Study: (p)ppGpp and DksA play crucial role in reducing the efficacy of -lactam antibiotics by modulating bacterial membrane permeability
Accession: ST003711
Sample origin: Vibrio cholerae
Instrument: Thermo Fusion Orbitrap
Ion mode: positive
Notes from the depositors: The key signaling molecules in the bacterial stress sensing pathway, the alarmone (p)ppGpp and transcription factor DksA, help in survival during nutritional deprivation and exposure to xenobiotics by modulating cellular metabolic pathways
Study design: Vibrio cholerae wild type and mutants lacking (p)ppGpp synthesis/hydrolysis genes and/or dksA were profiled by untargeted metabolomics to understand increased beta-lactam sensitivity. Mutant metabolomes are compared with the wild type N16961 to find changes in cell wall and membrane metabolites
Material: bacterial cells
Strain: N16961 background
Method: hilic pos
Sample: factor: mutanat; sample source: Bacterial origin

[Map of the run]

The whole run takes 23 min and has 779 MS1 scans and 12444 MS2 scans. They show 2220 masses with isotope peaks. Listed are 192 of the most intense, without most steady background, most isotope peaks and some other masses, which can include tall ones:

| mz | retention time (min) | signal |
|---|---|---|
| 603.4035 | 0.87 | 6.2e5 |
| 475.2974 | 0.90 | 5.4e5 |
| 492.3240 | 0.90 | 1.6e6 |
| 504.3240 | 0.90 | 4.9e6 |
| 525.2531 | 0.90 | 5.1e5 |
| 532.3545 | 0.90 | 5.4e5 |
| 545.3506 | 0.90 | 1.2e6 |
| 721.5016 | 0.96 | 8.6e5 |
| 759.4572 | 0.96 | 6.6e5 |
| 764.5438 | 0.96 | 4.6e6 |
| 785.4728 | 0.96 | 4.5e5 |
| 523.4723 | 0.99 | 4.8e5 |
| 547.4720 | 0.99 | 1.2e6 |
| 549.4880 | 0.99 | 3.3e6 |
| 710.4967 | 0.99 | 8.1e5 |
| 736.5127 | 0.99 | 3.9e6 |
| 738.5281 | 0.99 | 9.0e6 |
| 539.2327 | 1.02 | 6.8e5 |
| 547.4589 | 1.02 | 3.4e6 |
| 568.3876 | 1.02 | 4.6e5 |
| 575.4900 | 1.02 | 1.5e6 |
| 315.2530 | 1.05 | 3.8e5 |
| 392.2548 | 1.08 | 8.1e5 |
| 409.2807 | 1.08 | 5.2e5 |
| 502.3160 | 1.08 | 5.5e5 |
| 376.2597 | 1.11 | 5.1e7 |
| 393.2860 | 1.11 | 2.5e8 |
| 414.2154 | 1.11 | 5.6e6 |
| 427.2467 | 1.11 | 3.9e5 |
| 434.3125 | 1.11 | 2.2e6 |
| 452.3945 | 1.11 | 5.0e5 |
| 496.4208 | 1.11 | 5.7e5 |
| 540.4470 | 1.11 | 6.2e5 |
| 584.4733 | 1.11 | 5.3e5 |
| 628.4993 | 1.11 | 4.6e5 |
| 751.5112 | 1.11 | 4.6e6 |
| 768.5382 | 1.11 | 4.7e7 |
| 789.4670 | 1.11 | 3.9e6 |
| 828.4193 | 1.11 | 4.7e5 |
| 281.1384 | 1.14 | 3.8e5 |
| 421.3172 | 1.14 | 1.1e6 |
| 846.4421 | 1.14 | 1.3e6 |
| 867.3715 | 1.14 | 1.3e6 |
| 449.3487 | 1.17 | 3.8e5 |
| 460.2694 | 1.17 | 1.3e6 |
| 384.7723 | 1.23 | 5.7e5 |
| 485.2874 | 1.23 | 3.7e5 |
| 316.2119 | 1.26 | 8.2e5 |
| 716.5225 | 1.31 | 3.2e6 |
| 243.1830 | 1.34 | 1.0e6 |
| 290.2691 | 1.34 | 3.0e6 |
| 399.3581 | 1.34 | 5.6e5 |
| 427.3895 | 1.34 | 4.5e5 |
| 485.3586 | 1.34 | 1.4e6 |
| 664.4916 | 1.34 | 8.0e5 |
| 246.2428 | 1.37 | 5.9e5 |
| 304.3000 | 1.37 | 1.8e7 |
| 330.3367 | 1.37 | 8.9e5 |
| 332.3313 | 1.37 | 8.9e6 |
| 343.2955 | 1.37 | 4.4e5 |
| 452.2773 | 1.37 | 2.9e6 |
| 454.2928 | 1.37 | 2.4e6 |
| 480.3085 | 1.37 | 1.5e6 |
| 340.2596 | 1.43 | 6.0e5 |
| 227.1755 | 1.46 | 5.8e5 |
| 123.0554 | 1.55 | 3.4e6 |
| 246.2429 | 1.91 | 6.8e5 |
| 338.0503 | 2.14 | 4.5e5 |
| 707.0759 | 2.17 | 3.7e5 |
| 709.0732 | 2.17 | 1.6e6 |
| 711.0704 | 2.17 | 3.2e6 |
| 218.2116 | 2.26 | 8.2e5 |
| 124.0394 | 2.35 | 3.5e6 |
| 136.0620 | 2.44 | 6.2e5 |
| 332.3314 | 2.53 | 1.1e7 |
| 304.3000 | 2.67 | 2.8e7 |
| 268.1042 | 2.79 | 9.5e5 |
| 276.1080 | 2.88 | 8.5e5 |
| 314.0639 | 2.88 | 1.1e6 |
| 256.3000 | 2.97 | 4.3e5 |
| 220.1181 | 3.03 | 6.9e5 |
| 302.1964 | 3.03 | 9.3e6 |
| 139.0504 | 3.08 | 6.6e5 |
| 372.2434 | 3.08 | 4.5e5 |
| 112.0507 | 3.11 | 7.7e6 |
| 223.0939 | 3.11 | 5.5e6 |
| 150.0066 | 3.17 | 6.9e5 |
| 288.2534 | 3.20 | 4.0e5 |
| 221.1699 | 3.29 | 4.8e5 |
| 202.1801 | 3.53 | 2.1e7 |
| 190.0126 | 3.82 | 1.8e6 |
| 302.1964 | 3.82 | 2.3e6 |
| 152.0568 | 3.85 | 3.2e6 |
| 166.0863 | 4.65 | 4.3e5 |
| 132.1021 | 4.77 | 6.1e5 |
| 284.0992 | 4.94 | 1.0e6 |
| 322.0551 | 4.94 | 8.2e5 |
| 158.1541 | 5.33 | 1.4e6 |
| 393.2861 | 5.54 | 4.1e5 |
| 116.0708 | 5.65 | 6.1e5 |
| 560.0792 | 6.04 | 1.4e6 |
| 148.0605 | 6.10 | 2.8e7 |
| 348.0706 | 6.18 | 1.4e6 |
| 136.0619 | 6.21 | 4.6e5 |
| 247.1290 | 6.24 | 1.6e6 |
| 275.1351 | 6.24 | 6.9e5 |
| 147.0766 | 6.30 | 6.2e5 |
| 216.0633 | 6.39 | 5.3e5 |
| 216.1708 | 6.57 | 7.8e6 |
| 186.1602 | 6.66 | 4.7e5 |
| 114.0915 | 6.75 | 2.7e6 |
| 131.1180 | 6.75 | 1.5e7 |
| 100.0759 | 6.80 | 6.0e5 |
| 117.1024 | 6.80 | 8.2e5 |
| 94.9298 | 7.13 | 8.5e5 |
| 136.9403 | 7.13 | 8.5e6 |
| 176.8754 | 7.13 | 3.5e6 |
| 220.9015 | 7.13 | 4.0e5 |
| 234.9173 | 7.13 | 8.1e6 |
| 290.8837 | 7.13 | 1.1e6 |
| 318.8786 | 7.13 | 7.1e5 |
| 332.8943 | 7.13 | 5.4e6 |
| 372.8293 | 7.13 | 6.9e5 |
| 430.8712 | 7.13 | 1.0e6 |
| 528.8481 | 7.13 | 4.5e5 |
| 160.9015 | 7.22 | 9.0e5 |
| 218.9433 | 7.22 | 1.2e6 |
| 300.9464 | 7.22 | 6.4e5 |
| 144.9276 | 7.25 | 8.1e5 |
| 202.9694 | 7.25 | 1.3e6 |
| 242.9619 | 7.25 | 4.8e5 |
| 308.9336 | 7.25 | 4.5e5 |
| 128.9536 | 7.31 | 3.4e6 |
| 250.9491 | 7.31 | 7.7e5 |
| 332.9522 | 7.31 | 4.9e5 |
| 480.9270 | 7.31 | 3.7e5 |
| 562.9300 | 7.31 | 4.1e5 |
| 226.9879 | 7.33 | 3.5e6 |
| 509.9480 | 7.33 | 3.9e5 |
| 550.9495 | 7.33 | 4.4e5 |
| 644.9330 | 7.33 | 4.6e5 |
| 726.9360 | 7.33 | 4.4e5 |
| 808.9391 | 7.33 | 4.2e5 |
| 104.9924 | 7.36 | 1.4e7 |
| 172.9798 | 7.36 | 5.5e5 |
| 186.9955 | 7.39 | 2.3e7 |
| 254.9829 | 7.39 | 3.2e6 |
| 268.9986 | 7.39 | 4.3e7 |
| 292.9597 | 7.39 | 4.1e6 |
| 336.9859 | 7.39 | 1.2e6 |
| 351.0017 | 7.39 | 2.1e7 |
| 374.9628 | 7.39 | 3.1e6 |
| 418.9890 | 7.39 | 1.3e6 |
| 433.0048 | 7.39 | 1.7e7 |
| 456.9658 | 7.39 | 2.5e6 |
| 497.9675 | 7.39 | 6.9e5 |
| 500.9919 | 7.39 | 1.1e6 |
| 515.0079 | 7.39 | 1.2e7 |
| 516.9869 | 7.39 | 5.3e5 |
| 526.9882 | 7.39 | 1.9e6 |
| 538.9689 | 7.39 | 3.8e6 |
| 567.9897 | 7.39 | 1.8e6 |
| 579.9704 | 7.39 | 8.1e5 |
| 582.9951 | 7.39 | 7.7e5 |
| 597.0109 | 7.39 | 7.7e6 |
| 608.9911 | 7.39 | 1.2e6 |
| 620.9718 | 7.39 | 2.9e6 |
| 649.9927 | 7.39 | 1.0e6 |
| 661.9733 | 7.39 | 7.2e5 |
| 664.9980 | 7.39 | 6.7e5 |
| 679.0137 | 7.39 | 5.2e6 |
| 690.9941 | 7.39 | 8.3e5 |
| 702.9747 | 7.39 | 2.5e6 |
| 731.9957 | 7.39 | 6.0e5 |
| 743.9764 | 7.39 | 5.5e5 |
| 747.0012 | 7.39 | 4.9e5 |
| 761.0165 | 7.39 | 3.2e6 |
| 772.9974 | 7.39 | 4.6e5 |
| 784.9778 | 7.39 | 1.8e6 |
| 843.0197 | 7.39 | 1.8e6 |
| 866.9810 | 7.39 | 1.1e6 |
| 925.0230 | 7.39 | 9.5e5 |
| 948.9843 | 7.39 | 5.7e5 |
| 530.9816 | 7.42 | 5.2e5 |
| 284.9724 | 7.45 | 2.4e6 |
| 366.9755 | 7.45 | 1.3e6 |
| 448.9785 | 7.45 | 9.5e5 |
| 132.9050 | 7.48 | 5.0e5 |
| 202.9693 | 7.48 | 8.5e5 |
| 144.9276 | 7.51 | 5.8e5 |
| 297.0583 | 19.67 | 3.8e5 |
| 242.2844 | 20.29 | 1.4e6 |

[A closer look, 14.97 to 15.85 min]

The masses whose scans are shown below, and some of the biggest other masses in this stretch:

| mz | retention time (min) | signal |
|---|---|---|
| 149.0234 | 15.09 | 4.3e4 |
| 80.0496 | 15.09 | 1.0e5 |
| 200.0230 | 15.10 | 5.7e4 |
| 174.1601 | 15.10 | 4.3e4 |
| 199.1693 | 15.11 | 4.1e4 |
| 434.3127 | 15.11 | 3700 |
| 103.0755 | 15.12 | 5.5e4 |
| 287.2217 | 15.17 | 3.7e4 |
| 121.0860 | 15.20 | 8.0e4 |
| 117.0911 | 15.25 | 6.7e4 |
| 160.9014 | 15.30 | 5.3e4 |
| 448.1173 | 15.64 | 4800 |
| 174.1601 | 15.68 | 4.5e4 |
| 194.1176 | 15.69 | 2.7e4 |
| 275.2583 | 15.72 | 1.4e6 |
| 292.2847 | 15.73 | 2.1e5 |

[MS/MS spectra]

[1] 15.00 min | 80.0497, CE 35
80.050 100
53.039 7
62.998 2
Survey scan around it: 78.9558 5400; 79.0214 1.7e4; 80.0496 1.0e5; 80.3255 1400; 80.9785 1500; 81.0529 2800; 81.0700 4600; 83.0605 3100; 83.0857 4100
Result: Ion formula C5H6N+; adduct and structure open. This scan alone may not settle the call. Confidence 0.97.
Annotated peaks:
- 53.039 = C4H5+ loss of HCN
- 80.050 = C5H6N+ (precursor)

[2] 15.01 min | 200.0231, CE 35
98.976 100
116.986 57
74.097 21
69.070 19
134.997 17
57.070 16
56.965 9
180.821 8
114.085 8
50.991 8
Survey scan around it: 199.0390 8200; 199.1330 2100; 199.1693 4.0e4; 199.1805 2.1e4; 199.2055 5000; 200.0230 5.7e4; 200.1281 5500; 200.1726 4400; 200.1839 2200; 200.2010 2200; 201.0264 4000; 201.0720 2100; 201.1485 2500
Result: Reads as inorganic or metal-containing ion. Confidence 0.80.

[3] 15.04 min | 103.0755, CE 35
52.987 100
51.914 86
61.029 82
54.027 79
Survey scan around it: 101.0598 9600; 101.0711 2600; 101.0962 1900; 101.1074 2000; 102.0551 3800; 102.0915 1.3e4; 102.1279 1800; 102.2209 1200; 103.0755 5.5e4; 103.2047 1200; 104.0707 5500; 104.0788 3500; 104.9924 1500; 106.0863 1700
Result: Ion formula C5H11O2+; adduct and structure open. May be an in-source fragment. Some main peaks are unassigned, so the spectrum may be mixed.

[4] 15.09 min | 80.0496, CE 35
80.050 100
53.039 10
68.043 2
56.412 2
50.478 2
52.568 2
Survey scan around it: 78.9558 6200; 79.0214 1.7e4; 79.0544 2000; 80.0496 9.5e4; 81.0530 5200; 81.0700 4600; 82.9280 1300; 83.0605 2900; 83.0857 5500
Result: Ion formula C5H6N+; adduct and structure open. This scan alone may not settle the call. Confidence 0.96.
Annotated peaks:
- 53.039 = C4H5+ loss of HCN
- 80.050 = C5H6N+ (precursor)

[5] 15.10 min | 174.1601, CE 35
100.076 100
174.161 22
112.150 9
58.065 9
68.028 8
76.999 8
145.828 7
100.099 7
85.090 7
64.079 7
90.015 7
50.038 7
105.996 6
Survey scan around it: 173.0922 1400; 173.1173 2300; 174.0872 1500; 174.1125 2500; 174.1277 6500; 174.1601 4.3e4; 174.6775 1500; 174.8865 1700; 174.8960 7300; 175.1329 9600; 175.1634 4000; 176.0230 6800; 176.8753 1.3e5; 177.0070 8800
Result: C8H20N3O+; most likely C8H19N3O as [M+H]+. No structure assigned. This scan alone may not settle the call. Confidence 0.91.
Structure candidates for C8H19N3O [M+H]+, most likely first:
- N-[3-(3-aminopropylamino)propyl]acetamide, CC(=O)NCCCNCCCN 0.42
- not listed 0.58
Annotated peaks:
- 58.065 = C3H8N+
- 100.076 = C5H10NO+ loss of C3H10N2
- 174.161 = C8H20N3O+ (precursor)

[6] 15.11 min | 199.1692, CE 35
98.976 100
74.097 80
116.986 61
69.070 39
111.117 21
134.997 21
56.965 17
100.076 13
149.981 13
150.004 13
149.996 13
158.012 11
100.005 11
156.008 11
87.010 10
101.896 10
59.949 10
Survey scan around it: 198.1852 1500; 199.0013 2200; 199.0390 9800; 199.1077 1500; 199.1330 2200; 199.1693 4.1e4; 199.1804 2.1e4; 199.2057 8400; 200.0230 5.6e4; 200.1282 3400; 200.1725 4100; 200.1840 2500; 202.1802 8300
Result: Ion formula probably C12H23O2+. Some main peaks are unassigned, so the spectrum may be mixed. The spectrum may be mixed.

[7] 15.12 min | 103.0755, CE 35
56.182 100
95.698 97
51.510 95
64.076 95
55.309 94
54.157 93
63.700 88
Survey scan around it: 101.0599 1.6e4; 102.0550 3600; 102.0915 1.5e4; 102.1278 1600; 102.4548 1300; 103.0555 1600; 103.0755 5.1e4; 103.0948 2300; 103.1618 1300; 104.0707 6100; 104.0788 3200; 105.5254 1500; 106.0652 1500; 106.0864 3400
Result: Ion formula C5H11O2+; adduct and structure open. This scan alone may not settle the call. Some main peaks are unassigned, so the spectrum may be mixed.

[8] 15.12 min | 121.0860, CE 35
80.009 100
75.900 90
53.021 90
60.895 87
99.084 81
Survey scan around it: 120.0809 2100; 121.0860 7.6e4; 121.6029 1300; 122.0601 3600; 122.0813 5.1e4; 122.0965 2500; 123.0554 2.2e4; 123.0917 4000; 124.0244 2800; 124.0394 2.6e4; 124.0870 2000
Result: Ion formula probably C5H13O3+. Some main peaks are unassigned, so the spectrum may be mixed.

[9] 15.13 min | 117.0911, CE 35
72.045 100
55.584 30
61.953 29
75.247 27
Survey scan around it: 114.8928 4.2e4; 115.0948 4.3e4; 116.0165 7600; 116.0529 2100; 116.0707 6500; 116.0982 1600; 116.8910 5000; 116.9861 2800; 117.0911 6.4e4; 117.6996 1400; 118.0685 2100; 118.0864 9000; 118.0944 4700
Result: Ion formula C6H13O2+; adduct and structure open. This scan alone may not settle the call. Some main peaks are unassigned, so the spectrum may be mixed.

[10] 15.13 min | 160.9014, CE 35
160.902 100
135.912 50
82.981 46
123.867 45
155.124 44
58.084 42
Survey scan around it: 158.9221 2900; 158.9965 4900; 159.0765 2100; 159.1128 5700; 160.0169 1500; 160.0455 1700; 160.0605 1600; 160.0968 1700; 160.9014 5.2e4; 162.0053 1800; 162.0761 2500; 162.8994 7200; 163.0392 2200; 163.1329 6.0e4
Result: Reads as inorganic or metal-containing ion. Confidence 0.65.

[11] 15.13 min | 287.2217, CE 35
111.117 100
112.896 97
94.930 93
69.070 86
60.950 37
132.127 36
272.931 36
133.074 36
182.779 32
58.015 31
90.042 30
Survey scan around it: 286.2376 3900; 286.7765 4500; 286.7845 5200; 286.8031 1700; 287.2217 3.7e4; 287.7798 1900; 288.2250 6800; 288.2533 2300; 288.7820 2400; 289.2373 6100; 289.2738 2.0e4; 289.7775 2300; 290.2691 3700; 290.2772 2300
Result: Ion formula C16H31O4+; adduct and structure open. This scan alone may not settle the call. Some main peaks are unassigned, so the spectrum may be mixed.

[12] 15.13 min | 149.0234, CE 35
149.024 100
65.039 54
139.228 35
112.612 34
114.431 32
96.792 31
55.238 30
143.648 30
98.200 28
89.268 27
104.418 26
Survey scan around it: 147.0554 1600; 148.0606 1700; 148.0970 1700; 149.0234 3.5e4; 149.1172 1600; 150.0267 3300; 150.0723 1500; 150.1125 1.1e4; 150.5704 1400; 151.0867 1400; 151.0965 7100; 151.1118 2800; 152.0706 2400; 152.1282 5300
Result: Ion formula C8H5O3+; adduct and structure open. This scan alone may not settle the call. Some main peaks are unassigned, so the spectrum may be mixed.

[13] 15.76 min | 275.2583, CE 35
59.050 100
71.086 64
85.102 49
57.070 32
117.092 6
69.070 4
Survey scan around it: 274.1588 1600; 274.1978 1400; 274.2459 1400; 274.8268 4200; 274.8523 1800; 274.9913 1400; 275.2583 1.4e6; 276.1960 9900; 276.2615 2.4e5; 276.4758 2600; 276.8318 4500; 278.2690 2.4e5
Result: C16H35O3+; most likely C16H34O3 as [M+H]+. No structure assigned. Confidence 0.99.
Structure candidates for C16H34O3 [M+H]+, most likely first:
- 1-(1-decoxypropan-2-yloxy)propan-2-ol, CCCCCCCCCCOCC(C)OCC(C)O 0.11
- CC(C)CCCC(C)CCOCC(C)OCC(C)O (in silico) 0.08
- not listed 0.81
Annotated peaks:
- 57.070 = C4H9+
- 59.050 = C3H7O+
- 69.070 = C5H9+
- 71.086 = C5H11+
- 85.102 = C6H13+
- 117.092 = C6H13O2+

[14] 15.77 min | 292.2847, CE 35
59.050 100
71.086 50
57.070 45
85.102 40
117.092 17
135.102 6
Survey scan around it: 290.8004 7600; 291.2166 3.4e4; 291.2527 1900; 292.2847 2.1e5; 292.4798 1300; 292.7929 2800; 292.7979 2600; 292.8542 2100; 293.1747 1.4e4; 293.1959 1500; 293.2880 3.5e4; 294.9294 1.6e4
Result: C16H38NO3+; most likely C16H34O3 as [M+NH4]+. No structure assigned. Confidence 0.95.
Annotated peaks:
- 57.070 = C4H9+
- 59.050 = C3H7O+
- 71.086 = C5H11+
- 85.102 = C6H13+
- 117.092 = C6H13O2+
- 135.102 = C6H15O3+

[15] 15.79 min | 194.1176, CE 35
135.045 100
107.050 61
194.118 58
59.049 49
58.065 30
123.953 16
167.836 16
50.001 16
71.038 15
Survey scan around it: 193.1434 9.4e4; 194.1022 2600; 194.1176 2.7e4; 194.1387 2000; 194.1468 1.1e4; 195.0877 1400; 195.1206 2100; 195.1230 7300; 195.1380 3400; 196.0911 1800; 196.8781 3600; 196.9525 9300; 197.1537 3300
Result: Ion formula C11H16NO2+; adduct and structure open. Confidence 1.00.
Annotated peaks:
- 58.065 = C3H8N+
- 59.049 = C3H7O+
- 107.050 = C7H7O+ loss of C4H9NO
- 135.045 = C8H7O2+ loss of C3H9N
- 194.118 = C11H16NO2+ (precursor)

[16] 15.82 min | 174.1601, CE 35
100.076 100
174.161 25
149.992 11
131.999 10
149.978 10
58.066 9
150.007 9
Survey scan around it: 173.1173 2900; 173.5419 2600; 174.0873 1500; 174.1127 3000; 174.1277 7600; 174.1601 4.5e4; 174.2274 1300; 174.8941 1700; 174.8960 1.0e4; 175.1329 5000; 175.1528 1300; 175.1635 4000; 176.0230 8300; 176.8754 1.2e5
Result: C8H20N3O+; most likely C8H19N3O as [M+H]+. No structure assigned. Confidence 0.90.
Structure candidates for C8H19N3O [M+H]+, most likely first:
- N-[3-(3-aminopropylamino)propyl]acetamide, CC(=O)NCCCNCCCN 0.17
- not listed 0.83
Annotated peaks:
- 58.066 = C3H8N+
- 100.076 = C5H10NO+ loss of C3H10N2
- 174.161 = C8H20N3O+ (precursor)

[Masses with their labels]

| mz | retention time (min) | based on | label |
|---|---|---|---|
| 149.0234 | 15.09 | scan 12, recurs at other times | probably C8H5O3+ (the spectrum may be mixed) (perhaps background, or a peak's tail) |
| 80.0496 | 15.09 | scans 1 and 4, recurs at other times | probably C5H6N+ (perhaps background, or a peak's tail) |
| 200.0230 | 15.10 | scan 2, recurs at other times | probably an inorganic or metal-containing ion (perhaps background, or a peak's tail) |
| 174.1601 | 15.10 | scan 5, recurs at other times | probably C8H19N3O [M+H]+ (perhaps background, or a peak's tail) |
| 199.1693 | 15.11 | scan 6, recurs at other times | tentatively C12H23O2+ (the spectrum may be mixed) (perhaps background, or a peak's tail) |
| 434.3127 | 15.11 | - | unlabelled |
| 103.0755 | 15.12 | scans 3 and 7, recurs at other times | probably C5H11O2+ (the spectrum may be mixed) (perhaps background, or a peak's tail) |
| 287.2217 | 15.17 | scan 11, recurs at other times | probably C16H31O4+ (the spectrum may be mixed) (perhaps background, or a peak's tail) |
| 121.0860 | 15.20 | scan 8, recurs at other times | tentatively C5H13O3+ (the spectrum may be mixed) (perhaps background, or a peak's tail) |
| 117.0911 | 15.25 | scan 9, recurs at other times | probably C6H13O2+ (the spectrum may be mixed) (perhaps background, or a peak's tail) |
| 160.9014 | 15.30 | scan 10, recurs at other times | probably an inorganic or metal-containing ion (perhaps background, or a peak's tail) |
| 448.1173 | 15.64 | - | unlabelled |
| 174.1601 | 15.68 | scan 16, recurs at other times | probably C8H19N3O [M+H]+ (perhaps background, or a peak's tail) |
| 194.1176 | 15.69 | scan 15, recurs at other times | C11H16NO2+ (perhaps background, or a peak's tail) |
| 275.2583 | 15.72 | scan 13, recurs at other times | probably C16H34O3 [M+H]+ (perhaps background, or a peak's tail) |
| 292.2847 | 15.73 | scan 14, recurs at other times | probably C16H34O3 [M+NH4]+ (perhaps background, or a peak's tail) |